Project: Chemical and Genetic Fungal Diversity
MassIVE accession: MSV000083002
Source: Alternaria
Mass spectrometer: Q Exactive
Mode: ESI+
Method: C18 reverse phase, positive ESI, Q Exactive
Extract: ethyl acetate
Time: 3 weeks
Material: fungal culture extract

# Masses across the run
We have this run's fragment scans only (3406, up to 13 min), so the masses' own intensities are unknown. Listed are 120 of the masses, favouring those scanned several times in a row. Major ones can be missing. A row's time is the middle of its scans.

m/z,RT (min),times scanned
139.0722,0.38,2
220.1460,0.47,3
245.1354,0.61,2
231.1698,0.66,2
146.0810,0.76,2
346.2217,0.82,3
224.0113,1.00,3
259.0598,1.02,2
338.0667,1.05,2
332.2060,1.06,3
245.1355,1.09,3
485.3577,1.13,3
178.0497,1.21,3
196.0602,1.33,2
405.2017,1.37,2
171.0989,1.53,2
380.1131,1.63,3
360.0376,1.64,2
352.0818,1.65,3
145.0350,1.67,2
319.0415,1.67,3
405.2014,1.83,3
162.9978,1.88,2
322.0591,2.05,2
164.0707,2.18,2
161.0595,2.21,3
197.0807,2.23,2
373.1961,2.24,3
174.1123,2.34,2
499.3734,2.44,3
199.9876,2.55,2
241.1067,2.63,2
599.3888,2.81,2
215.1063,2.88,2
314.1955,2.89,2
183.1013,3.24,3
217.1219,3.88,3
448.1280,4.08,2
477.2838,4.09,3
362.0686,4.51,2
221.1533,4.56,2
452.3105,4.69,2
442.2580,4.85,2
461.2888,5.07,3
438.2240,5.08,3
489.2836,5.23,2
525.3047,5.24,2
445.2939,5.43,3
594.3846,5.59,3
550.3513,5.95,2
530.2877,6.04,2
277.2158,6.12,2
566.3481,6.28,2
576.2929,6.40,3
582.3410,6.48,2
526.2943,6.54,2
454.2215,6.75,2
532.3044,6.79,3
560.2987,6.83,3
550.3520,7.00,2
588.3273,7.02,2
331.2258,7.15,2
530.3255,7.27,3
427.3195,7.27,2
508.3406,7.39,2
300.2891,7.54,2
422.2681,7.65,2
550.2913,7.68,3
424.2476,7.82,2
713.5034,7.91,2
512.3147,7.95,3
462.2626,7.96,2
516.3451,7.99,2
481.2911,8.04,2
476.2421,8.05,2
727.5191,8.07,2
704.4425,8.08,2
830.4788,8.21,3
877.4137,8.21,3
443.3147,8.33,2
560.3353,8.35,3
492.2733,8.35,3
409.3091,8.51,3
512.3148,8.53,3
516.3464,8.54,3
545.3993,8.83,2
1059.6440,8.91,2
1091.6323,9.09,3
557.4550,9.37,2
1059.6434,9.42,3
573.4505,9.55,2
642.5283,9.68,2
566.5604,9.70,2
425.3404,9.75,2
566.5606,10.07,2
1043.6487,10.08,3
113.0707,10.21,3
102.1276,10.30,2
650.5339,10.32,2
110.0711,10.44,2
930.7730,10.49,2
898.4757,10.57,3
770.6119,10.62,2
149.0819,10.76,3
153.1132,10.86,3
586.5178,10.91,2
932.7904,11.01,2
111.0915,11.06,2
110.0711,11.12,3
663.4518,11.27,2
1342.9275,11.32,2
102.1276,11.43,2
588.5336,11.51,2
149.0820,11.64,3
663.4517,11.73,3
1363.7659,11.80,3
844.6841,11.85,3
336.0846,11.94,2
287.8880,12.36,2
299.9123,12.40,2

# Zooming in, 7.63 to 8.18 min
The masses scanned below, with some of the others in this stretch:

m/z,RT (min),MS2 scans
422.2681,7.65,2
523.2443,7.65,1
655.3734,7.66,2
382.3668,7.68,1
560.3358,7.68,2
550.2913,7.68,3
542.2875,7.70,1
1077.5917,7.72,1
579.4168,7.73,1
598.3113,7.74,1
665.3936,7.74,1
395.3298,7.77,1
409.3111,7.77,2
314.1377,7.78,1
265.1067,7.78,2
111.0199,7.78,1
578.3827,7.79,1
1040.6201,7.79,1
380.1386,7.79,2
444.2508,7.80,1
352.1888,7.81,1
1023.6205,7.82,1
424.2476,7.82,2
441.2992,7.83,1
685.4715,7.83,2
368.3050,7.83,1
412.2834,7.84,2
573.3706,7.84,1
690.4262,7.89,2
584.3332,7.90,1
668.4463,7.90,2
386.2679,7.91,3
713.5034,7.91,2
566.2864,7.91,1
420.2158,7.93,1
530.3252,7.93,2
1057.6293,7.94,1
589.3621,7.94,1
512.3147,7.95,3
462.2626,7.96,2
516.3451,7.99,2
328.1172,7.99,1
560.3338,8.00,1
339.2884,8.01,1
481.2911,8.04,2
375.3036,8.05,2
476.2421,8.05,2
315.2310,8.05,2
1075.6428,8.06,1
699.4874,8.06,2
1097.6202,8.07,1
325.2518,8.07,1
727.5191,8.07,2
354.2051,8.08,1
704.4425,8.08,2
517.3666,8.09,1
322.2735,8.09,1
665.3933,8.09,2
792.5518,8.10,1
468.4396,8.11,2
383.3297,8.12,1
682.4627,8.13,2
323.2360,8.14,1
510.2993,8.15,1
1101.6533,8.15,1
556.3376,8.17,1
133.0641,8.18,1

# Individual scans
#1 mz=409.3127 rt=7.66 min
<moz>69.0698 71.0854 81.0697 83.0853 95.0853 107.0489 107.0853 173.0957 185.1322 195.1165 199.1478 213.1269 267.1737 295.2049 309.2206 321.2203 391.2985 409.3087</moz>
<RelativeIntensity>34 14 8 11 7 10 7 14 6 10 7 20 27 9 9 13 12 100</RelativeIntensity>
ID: Small ions: 107.0853 C8H11+, 107.0489 C7H7O+, 95.0853 C7H11+, 83.0853 C6H11+, 81.0697 C6H9+, 71.0854 C5H11+, 69.0698 C5H9+.

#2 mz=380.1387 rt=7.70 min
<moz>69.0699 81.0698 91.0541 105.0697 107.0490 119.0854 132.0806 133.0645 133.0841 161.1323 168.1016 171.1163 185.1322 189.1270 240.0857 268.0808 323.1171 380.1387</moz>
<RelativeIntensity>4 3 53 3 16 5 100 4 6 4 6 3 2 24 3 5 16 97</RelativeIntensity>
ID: Tentatively Benzomalvin B, CN1C(=O)c2ccccc2-n2c(nc3ccccc3c2=O)C1=Cc1ccccc1 (C24H17N3O2, [M+H]+). (p = 0.69). Likely class: Pyrimidodiazepines.
Structure candidates for C24H17N3O2 [M+H]+, most likely first:
  0.69 Benzomalvin B, CN1C(=O)c2ccccc2-n2c(nc3ccccc3c2=O)C1=Cc1ccccc1
  0.31 something else
Peak assignments:
  380.1387 = C24H18N3O2+ (precursor)
  323.1171 = C22H15N2O+ loss of C2H3NO
  133.0645 = C9H9O+
  132.0806 = C9H10N+
  107.0490 = C7H7O+
  91.0541 = C7H7+

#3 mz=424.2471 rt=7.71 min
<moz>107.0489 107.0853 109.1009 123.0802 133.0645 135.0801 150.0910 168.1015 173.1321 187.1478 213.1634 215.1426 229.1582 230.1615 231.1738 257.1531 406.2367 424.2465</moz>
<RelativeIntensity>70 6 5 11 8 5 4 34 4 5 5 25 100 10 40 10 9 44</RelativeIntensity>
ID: Composition C26H34NO4+; not identified further. (p = 0.99).
Peak assignments:
  424.2465 = C26H34NO4+ (precursor)
  406.2367 = C26H32NO3+ loss of H2O
  257.1531 = C17H21O2+
  231.1738 = C16H23O+
  229.1582 = C16H21O+
  215.1426 = C15H19O+
  213.1634 = C16H21+
  187.1478 = C14H19+
  173.1321 = C13H17+
  168.1015 = C9H14NO2+
  150.0910 = C9H12NO+
  135.0801 = C9H11O+
  133.0645 = C9H9O+
  123.0802 = C8H11O+
  109.1009 = C8H13+
  107.0853 = C8H11+
  107.0489 = C7H7O+

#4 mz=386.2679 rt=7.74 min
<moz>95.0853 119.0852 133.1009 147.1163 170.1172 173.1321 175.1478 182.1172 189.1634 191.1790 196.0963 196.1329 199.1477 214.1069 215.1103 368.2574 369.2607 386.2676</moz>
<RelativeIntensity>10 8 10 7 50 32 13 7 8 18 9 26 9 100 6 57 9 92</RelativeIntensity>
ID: Likely formula C24H35NO3 ([M+H]+, ion C24H36NO3+). (p = 0.91).
Peak assignments:
  386.2676 = C24H36NO3+ (precursor)
  368.2574 = C24H34NO2+ loss of H2O
  199.1477 = C15H19+
  196.1329 = C11H18NO2+
  196.0963 = C10H14NO3+
  191.1790 = C14H23+
  189.1634 = C14H21+
  182.1172 = C10H16NO2+
  175.1478 = C13H19+
  173.1321 = C13H17+
  170.1172 = C9H16NO2+
  147.1163 = C11H15+
  133.1009 = C10H13+
  119.0852 = C9H11+
  95.0853 = C7H11+

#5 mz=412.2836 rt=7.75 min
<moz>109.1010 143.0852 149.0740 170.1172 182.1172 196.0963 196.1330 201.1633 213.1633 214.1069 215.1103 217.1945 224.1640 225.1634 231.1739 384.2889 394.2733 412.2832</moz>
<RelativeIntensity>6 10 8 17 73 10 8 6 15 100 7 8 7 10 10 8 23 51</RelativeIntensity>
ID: Composition C26H38NO3+; not identified further. (p = 0.99). Likely class: Prenol lipids.
Peak assignments:
  412.2832 = C26H38NO3+ (precursor)
  394.2733 = C26H36NO2+ loss of H2O
  384.2889 = C25H38NO2+ loss of CO
  231.1739 = C16H23O+
  225.1634 = C17H21+
  224.1640 = C13H22NO2+
  217.1945 = C16H25+
  213.1633 = C16H21+
  201.1633 = C15H21+
  196.1330 = C11H18NO2+
  196.0963 = C10H14NO3+
  182.1172 = C10H16NO2+
  170.1172 = C9H16NO2+
  143.0852 = C11H11+
  109.1010 = C8H13+

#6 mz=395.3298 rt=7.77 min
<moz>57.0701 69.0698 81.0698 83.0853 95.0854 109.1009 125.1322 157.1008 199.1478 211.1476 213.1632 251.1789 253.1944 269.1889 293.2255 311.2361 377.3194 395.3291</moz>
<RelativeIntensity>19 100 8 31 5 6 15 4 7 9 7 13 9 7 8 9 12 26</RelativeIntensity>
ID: Composition C28H43O+; not identified further. (p = 1.00). Likely class: Steroids and steroid derivatives.
Peak assignments:
  395.3291 = C28H43O+ (precursor)
  377.3194 = C28H41+ loss of H2O
  311.2361 = C22H31O+ loss of C6H12
  293.2255 = C22H29+
  269.1889 = C19H25O+
  253.1944 = C19H25+
  251.1789 = C19H23+
  213.1632 = C16H21+
  211.1476 = C16H19+
  199.1478 = C15H19+
  157.1008 = C12H13+
  125.1322 = C9H17+
  109.1009 = C8H13+
  95.0854 = C7H11+
  83.0853 = C6H11+
  81.0698 = C6H9+
  69.0698 = C5H9+
  57.0701 = C4H9+

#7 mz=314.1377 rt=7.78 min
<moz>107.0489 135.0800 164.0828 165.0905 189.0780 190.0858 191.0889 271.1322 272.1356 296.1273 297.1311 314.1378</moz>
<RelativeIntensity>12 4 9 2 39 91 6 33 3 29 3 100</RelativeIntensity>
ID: Composition C18H20NO4+; not identified further. (p = 0.99).
Peak assignments:
  314.1378 = C18H20NO4+ (precursor)
  296.1273 = C18H18NO3+ loss of H2O
  271.1322 = C17H19O3+ loss of HNCO
  190.0858 = C11H12NO2+
  189.0780 = C11H11NO2+•
  164.0828 = C10H12O2+•
  135.0800 = C9H11O+
  107.0489 = C7H7O+

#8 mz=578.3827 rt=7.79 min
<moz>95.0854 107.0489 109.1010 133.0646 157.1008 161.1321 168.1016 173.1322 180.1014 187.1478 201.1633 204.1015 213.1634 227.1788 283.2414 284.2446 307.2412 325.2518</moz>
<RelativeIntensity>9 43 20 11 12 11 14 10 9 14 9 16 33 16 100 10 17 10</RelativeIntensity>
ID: Formula candidates: C36H52NO5+, score 0.79. Assuming C36H52NO5+: peaks explained: 325.2518 C23H33O+, 307.2412 C23H31+, 283.2414 C21H31+, 227.1788 C17H23+, 213.1634 C16H21+, 204.1015 C12H14NO2+, 201.1633 C15H21+, 187.1478 C14H19+, 180.1014 C10H14NO2+, 173.1322 C13H17+, 168.1016 C9H14NO2+, 161.1321 C12H17+, 157.1008 C12H13+, 133.0646 C9H9O+, 109.1010 C8H13+, 107.0489 C7H7O+, 95.0854 C7H11+.

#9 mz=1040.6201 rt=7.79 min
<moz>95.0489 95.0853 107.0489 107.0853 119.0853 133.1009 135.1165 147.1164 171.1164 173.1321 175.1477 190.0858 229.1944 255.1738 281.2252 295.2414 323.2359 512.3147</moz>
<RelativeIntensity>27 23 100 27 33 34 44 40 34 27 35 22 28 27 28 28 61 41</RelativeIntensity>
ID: Small ions: 173.1321 C13H17+, 171.1164 C13H15+, 147.1164 C11H15+, 135.1165 C10H15+, 133.1009 C10H13+, 119.0853 C9H11+, 107.0853 C8H11+, 107.0489 C7H7O+, 95.0853 C7H11+, 95.0489 C6H7O+.

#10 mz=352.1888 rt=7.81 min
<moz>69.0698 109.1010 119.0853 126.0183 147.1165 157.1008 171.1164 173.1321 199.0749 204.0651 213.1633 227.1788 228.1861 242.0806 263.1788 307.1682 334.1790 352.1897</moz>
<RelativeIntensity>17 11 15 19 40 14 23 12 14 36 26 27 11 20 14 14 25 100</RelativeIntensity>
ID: Best ion formula, uncertain: C22H26NO3+. (p = 0.81).
Peak assignments:
  352.1897 = C22H26NO3+ (precursor)
  334.1790 = C22H24NO2+ loss of H2O
  307.1682 = C21H23O2+ loss of CH3NO
  263.1788 = C20H23+ loss of C2H3NO3
  242.0806 = C14H12NO3+
  227.1788 = C17H23+
  213.1633 = C16H21+
  204.0651 = C11H10NO3+
  199.0749 = C13H11O2+
  173.1321 = C13H17+
  171.1164 = C13H15+
  157.1008 = C12H13+
  147.1165 = C11H15+
  126.0183 = C5H4NO3+
  119.0853 = C9H11+
  109.1010 = C8H13+
  69.0698 = C5H9+

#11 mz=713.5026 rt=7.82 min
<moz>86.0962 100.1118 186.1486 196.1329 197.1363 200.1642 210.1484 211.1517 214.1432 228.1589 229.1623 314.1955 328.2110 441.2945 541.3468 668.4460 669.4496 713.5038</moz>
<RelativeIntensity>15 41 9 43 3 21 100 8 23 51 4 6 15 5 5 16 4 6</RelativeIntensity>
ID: Neutral losses: C2H7N to 668.4460. Small ions: 100.1118 C6H14N+, 86.0962 C5H12N+. Possible markers: 86.0962 (leucine or isoleucine immonium).

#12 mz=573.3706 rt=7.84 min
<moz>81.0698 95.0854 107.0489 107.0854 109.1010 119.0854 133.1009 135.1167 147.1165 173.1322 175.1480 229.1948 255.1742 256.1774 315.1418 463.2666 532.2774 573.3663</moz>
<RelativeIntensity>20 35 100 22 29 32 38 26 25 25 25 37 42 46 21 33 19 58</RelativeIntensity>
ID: Small ions: 173.1322 C13H17+, 147.1165 C11H15+, 135.1167 C10H15+, 133.1009 C10H13+, 119.0854 C9H11+, 109.1010 C8H13+, 107.0854 C8H11+, 107.0489 C7H7O+, 95.0854 C7H11+, 81.0698 C6H9+. Formula candidates: C33H53N2O4S+, score 0.11.

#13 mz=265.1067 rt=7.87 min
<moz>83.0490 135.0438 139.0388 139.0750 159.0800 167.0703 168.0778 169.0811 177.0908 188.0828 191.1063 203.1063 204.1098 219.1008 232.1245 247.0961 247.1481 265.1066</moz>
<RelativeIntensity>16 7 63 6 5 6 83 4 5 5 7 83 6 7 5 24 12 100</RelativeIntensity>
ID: [M+H]+ of C14H16O5; a weak lead is COc1cc(C(C)C2OC(=O)C=C2C)oc(=O)c1C or something close to it. (p = 0.51).
Structure candidates for C14H16O5 [M+H]+, most likely first:
  0.31 COc1cc(C(C)C2OC(=O)C=C2C)oc(=O)c1C
  0.69 something else
Peak assignments:
  265.1066 = C14H17O5+ (precursor)
  247.0961 = C14H15O4+ loss of H2O
  219.1008 = C13H15O3+ loss of CH2O2
  203.1063 = C13H15O2+ loss of CH2O3
  191.1063 = C12H15O2+ loss of C2H2O3
  177.0908 = C11H13O2+ loss of C3H4O3
  168.0778 = C9H12O3+•
  167.0703 = C9H11O3+ loss of C5H6O2
  159.0800 = C11H11O+
  139.0750 = C8H11O2+
  139.0388 = C7H7O3+
  135.0438 = C8H7O2+
  83.0490 = C5H7O+

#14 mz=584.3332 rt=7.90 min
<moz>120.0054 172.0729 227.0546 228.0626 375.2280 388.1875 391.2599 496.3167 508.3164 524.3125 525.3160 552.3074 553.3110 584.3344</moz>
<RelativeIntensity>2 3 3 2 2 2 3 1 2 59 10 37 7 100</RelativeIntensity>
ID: Neutral losses: CH4O to 552.3074, C2H4O2 to 524.3125.

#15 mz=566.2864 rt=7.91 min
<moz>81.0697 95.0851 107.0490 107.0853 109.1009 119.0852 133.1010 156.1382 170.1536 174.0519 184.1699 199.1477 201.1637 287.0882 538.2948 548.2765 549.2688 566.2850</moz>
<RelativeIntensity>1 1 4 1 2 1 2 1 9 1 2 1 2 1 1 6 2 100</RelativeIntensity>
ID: Likely formula C34H41NO5 ([M+Na]+, ion C34H41NNaO5+). Another ion of the same compound would help confirm this. (p = 0.78).
Peak assignments:
  566.2850 = C34H41NNaO5+ (precursor)
  548.2765 = C34H39NNaO4+ loss of H2O
  287.0882 = C14H16NaO5+
  201.1637 = C15H21+
  199.1477 = C15H19+
  184.1699 = C11H22NO+
  174.0519 = C8H9NNaO2+
  170.1536 = C10H20NO+
  156.1382 = C9H18NO+
  133.1010 = C10H13+
  119.0852 = C9H11+
  109.1009 = C8H13+
  107.0853 = C8H11+
  107.0490 = C7H7O+
  95.0851 = C7H11+
  81.0697 = C6H9+

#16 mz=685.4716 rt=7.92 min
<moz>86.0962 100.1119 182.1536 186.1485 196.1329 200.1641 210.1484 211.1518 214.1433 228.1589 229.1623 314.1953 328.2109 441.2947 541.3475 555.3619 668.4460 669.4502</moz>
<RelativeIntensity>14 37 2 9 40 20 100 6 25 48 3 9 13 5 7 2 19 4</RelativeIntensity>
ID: Likely formula C35H61N3O9 ([M+NH4]+, ion C35H65N4O9+). (p = 1.00). Likely class: Peptidomimetics.
Structure candidates for C35H61N3O9 [M+NH4]+, most likely first:
  0.10 Enniatin A1, CCC(C)C1C(=O)OC(C(C)C)C(=O)N(C)C(C(C)CC)C(=O)OC(C(C)C)C(=O)N(C)C(C(C)C)C(=O)OC(C(C)C)C(=O)N1C
  0.03 CCC(C)C1C(=O)OC(C(C)C)C(=O)N(C)C(CC(C)C)C(=O)OC(C(C)C)C(=O)N(C)C(C(C)C)C(=O)OC(C(C)C)C(=O)N1C
  0.87 something else
Peak assignments:
  668.4460 = C35H62N3O9+ loss of NH3
  541.3475 = C28H49N2O8+
  441.2947 = C23H41N2O6+
  328.2109 = C17H30NO5+
  314.1953 = C16H28NO5+
  228.1589 = C12H22NO3+
  214.1433 = C11H20NO3+
  210.1484 = C12H20NO2+
  200.1641 = C11H22NO2+
  196.1329 = C11H18NO2+
  186.1485 = C10H20NO2+
  100.1119 = C6H14N+
  86.0962 = C5H12N+

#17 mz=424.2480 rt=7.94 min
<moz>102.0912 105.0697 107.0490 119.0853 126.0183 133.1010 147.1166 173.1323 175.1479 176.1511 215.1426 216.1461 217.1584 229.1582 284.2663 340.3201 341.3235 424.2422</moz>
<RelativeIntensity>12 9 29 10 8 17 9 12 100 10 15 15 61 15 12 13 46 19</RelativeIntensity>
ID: Best ion formula, uncertain: C26H34NO4+. (p = 0.57).
Structure candidates for C26H33NO4 [M+H]+, most likely first:
  0.07 CC12CCC(O)CC1=CCC1C2CCC2(C)C(O)C(=Cc3ccc([N+](=O)[O-])cc3)CC12
  0.05 CC1(C(=O)O)CCC2C(CCC3CC(O)CCC32C)C1C=C1Nc2ccccc2C1=O
  0.04 C=CC1(C)C=C2CCC3C(C)(C(=O)Oc4ccc([N+](=O)[O-])cc4)CCCC3(C)C2CC1
  0.03 CC(C)=C1C=C2CCC3C(C)(C(=O)Oc4ccc([N+](=O)[O-])cc4)CCCC3(C)C2CC1
  0.81 something else
Peak assignments:
  229.1582 = C16H21O+
  217.1584 = C15H21O+
  215.1426 = C15H19O+
  175.1479 = C13H19+
  173.1323 = C13H17+
  147.1166 = C11H15+
  133.1010 = C10H13+
  126.0183 = C5H4NO3+
  119.0853 = C9H11+
  107.0490 = C7H7O+
  105.0697 = C8H9+
  102.0912 = C5H12NO+

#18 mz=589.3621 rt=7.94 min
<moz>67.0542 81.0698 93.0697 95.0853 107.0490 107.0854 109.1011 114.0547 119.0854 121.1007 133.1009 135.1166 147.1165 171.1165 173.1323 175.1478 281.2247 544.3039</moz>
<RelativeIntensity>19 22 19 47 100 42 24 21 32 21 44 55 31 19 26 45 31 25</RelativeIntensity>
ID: Neutral losses: C2H7N to 544.3039. Small ions: 173.1323 C13H17+, 171.1165 C13H15+, 147.1165 C11H15+, 135.1166 C10H15+, 133.1009 C10H13+, 119.0854 C9H11+, 114.0547 C5H8NO2+, 109.1011 C8H13+, 107.0854 C8H11+, 107.0490 C7H7O+, 95.0853 C7H11+, 93.0697 C7H9+, 81.0698 C6H9+, 67.0542 C5H7+. Formula candidates: C36H49N2O5+, score 0.42.

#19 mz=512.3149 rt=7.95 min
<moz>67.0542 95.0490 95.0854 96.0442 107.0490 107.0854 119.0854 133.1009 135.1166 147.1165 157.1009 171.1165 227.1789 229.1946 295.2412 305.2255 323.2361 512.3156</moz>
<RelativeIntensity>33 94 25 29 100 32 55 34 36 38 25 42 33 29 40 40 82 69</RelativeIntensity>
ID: Formula candidates: C34H42NO3+, score 0.71. Assuming C34H42NO3+: assigned product ions: 323.2361 C23H31O+, 305.2255 C23H29+, 295.2412 C22H31+, 229.1946 C17H25+, 227.1789 C17H23+, 171.1165 C13H15+, 157.1009 C12H13+, 147.1165 C11H15+, 135.1166 C10H15+, 133.1009 C10H13+, 119.0854 C9H11+, 107.0854 C8H11+, 107.0490 C7H7O+, 96.0442 C5H6NO+, 95.0854 C7H11+, 95.0490 C6H7O+, 67.0542 C5H7+.

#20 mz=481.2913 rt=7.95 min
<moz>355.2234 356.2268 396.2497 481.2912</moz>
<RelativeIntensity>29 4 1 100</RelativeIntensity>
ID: Likely formula C28H42O5 ([M+Na]+, ion C28H42NaO5+). (p = 0.84). Likely class: Prenol lipids.
Peak assignments:
  481.2912 = C28H42NaO5+ (precursor)
  355.2234 = C21H32NaO3+

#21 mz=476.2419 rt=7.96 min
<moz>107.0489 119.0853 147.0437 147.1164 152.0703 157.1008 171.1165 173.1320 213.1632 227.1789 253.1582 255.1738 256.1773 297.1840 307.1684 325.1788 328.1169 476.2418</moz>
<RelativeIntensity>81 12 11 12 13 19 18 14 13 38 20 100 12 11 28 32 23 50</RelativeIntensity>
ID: Composition C29H34NO5+; not identified further. (p = 0.98).
Peak assignments:
  476.2418 = C29H34NO5+ (precursor)
  328.1169 = C18H18NO5+
  325.1788 = C21H25O3+
  307.1684 = C21H23O2+
  297.1840 = C20H25O2+
  255.1738 = C18H23O+
  253.1582 = C18H21O+
  227.1789 = C17H23+
  213.1632 = C16H21+
  173.1320 = C13H17+
  171.1165 = C13H15+
  157.1008 = C12H13+
  152.0703 = C8H10NO2+
  147.1164 = C11H15+
  147.0437 = C9H7O2+
  119.0853 = C9H11+
  107.0489 = C7H7O+

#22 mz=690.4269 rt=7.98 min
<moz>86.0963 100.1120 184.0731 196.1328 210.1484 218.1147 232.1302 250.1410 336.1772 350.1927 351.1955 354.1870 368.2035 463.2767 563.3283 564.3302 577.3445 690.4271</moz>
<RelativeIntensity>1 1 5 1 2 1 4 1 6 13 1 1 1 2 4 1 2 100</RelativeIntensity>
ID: Appears at about the same time as scan 16, and the two masses fit one molecule, C35H61N3O9, as [M+NH4]+ there and [M+Na]+ here. Without that clue: Small ions: 100.1120 C6H14N+, 86.0963 C5H12N+. Formula candidates: C35H61N3NaO9+, score 0.11.

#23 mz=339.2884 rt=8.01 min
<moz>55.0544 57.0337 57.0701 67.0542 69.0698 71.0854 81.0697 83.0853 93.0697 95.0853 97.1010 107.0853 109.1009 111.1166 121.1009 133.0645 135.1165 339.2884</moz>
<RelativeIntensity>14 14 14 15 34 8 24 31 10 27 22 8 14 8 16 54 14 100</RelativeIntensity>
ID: Composition C21H39O3+; not identified further. (p = 1.00). Likely class: Glycerolipids.
Peak assignments:
  339.2884 = C21H39O3+ (precursor)
  135.1165 = C10H15+
  133.0645 = C9H9O+
  111.1166 = C8H15+
  109.1009 = C8H13+
  107.0853 = C8H11+
  97.1010 = C7H13+
  95.0853 = C7H11+
  93.0697 = C7H9+
  83.0853 = C6H11+
  81.0697 = C6H9+
  71.0854 = C5H11+
  69.0698 = C5H9+
  67.0542 = C5H7+
  57.0701 = C4H9+
  57.0337 = C3H5O+
  55.0544 = C4H7+

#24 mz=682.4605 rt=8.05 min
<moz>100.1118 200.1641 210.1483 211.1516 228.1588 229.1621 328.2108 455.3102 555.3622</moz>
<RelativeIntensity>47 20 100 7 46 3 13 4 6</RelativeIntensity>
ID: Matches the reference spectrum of Enniatin A. Formula C36H63N3O9, ion [M+H]+, structure CCC(C)C1C(=O)OC(C(C)C)C(=O)N(C)C(C(C)CC)C(=O)OC(C(C)C)C(=O)N(C)C(C(C)CC)C(=O)OC(C(C)C)C(=O)N1C. Regioisomers cannot be ruled out by MS2. Compound class: Organic acids and derivatives > Peptidomimetics.
Peak assignments:
  555.3622 = C29H51N2O8+
  455.3102 = C24H43N2O6+
  328.2108 = C17H30NO5+
  228.1588 = C12H22NO3+
  210.1483 = C12H20NO2+
  200.1641 = C11H22NO2+
  100.1118 = C6H14N+

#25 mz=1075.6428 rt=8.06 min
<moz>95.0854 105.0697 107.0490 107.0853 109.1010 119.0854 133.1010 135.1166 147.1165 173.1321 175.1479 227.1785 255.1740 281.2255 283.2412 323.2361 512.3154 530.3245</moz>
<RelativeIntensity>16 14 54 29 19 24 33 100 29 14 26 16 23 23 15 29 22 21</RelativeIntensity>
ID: Small ions: 173.1321 C13H17+, 147.1165 C11H15+, 135.1166 C10H15+, 133.1010 C10H13+, 119.0854 C9H11+, 109.1010 C8H13+, 107.0853 C8H11+, 107.0490 C7H7O+, 105.0697 C8H9+, 95.0854 C7H11+.

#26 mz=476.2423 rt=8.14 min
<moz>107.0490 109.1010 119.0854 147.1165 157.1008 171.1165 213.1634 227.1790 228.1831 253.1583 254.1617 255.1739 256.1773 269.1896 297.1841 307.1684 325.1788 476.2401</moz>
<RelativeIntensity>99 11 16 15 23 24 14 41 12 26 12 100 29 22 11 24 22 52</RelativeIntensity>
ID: Composition C29H34NO5+; not identified further. (p = 0.98).
Peak assignments:
  476.2401 = C29H34NO5+ (precursor)
  325.1788 = C21H25O3+
  307.1684 = C21H23O2+
  297.1841 = C20H25O2+
  269.1896 = C19H25O+
  255.1739 = C18H23O+
  253.1583 = C18H21O+
  227.1790 = C17H23+
  213.1634 = C16H21+
  171.1165 = C13H15+
  157.1008 = C12H13+
  147.1165 = C11H15+
  119.0854 = C9H11+
  109.1010 = C8H13+
  107.0490 = C7H7O+

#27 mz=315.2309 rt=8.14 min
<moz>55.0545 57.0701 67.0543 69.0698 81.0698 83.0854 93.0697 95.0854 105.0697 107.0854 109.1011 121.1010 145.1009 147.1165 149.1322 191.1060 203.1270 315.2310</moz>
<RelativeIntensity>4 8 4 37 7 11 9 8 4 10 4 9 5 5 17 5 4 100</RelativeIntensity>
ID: Composition C21H31O2+; not identified further. (p = 1.00).
Peak assignments:
  315.2310 = C21H31O2+ (precursor)
  191.1060 = C12H15O2+
  149.1322 = C11H17+
  147.1165 = C11H15+
  145.1009 = C11H13+
  109.1011 = C8H13+
  107.0854 = C8H11+
  105.0697 = C8H9+
  95.0854 = C7H11+
  93.0697 = C7H9+
  83.0854 = C6H11+
  81.0698 = C6H9+
  69.0698 = C5H9+
  67.0543 = C5H7+
  57.0701 = C4H9+
  55.0545 = C4H7+

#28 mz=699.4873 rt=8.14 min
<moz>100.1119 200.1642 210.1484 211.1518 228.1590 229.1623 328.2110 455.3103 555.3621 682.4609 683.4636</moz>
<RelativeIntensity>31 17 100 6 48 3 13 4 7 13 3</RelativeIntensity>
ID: Appears at about the same time as scan 24, and together they fit one molecule, C36H63N3O9, as [M+H]+ there and [M+NH4]+ here. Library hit: Enniatin A; C36H63N3O9; [M+NH4]+; CCC(C)C1C(=O)OC(C(C)C)C(=O)N(C)C(C(C)CC)C(=O)OC(C(C)C)C(=O)N(C)C(C(C)CC)C(=O)OC(C(C)C)C(=O)N1C. No standard was run, so an isomer is possible. Class: Peptidomimetics.
Peak assignments:
  682.4609 = C36H64N3O9+ loss of NH3
  555.3621 = C29H51N2O8+
  455.3103 = C24H43N2O6+
  328.2110 = C17H30NO5+
  228.1590 = C12H22NO3+
  210.1484 = C12H20NO2+
  200.1642 = C11H22NO2+
  100.1119 = C6H14N+

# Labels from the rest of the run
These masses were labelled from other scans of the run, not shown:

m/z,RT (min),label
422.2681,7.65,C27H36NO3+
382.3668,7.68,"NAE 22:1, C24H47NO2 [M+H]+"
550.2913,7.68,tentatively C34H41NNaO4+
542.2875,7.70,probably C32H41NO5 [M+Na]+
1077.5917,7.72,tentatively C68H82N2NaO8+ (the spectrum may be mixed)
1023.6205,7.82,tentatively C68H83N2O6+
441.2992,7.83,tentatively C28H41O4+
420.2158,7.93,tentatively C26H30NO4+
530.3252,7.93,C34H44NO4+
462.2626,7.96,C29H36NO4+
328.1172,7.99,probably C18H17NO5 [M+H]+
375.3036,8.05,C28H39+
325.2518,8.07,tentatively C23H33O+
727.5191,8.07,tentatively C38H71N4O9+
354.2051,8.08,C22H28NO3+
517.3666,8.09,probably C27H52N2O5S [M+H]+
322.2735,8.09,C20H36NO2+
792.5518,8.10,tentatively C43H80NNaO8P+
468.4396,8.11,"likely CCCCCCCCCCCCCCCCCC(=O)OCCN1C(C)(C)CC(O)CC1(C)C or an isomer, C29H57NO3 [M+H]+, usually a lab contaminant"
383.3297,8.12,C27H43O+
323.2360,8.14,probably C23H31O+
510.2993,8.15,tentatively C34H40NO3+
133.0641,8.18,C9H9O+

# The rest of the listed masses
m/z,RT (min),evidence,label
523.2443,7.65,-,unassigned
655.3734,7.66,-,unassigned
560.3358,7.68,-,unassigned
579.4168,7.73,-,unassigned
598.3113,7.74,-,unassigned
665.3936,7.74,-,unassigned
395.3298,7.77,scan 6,C28H43O+
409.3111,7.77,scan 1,unassigned
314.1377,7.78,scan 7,C18H20NO4+
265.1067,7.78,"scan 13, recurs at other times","tentatively COc1cc(C(C)C2OC(=O)C=C2C)oc(=O)c1C or an isomer, C14H16O5 [M+H]+ (perhaps background, or a peak's tail)"
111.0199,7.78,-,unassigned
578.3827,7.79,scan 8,unassigned
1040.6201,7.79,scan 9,unassigned
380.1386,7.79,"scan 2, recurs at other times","tentatively Benzomalvin B, C24H17N3O2 [M+H]+ (perhaps background, or a peak's tail)"
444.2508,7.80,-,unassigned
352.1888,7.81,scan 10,tentatively C22H26NO3+
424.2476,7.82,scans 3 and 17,C26H34NO4+
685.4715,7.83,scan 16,probably C35H61N3O9 [M+NH4]+
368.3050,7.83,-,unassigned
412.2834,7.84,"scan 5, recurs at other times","C26H38NO3+ (perhaps background, or a peak's tail)"
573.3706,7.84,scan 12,unassigned
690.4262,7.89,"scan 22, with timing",probably [M+Na]+ of the molecule that gives 685.4715 (C35H61N3O9)
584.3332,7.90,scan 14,unassigned
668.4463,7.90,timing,probably [M+H]+ of the molecule that gives 685.4715 (C35H61N3O9)
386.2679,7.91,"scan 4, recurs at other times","probably C24H35NO3 [M+H]+ (perhaps background, or a peak's tail)"
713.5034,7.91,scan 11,unassigned
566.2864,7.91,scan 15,probably C34H41NO5 [M+Na]+
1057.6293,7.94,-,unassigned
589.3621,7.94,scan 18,unassigned
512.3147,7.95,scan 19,unassigned
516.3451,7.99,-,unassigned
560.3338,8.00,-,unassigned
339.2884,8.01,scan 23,C21H39O3+
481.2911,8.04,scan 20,probably C28H42O5 [M+Na]+
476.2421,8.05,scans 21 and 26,C29H34NO5+
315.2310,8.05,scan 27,C21H31O2+
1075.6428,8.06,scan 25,unassigned
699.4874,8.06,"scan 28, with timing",probably [M+NH4]+ of the molecule that gives 682.4627 (putatively Enniatin A or an isomer)
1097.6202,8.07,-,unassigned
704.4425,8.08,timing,probably [M+Na]+ of the molecule that gives 682.4627 (putatively Enniatin A or an isomer)
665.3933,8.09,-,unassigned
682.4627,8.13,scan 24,"putatively Enniatin A or an isomer, C36H63N3O9 [M+H]+"
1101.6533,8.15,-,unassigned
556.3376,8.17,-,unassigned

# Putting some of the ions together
- At 7.83 min, 3 masses probably come from one molecule, C35H61N3O9: 685.4715 [M+NH4]+, 668.4463 [M+H]+ and 690.4262 [M+Na]+.
- At 8.13 min, 3 masses probably come from one molecule, putatively Enniatin A or an isomer (C36H63N3O9): 682.4627 [M+H]+, 704.4425 [M+Na]+ and 699.4874 [M+NH4]+.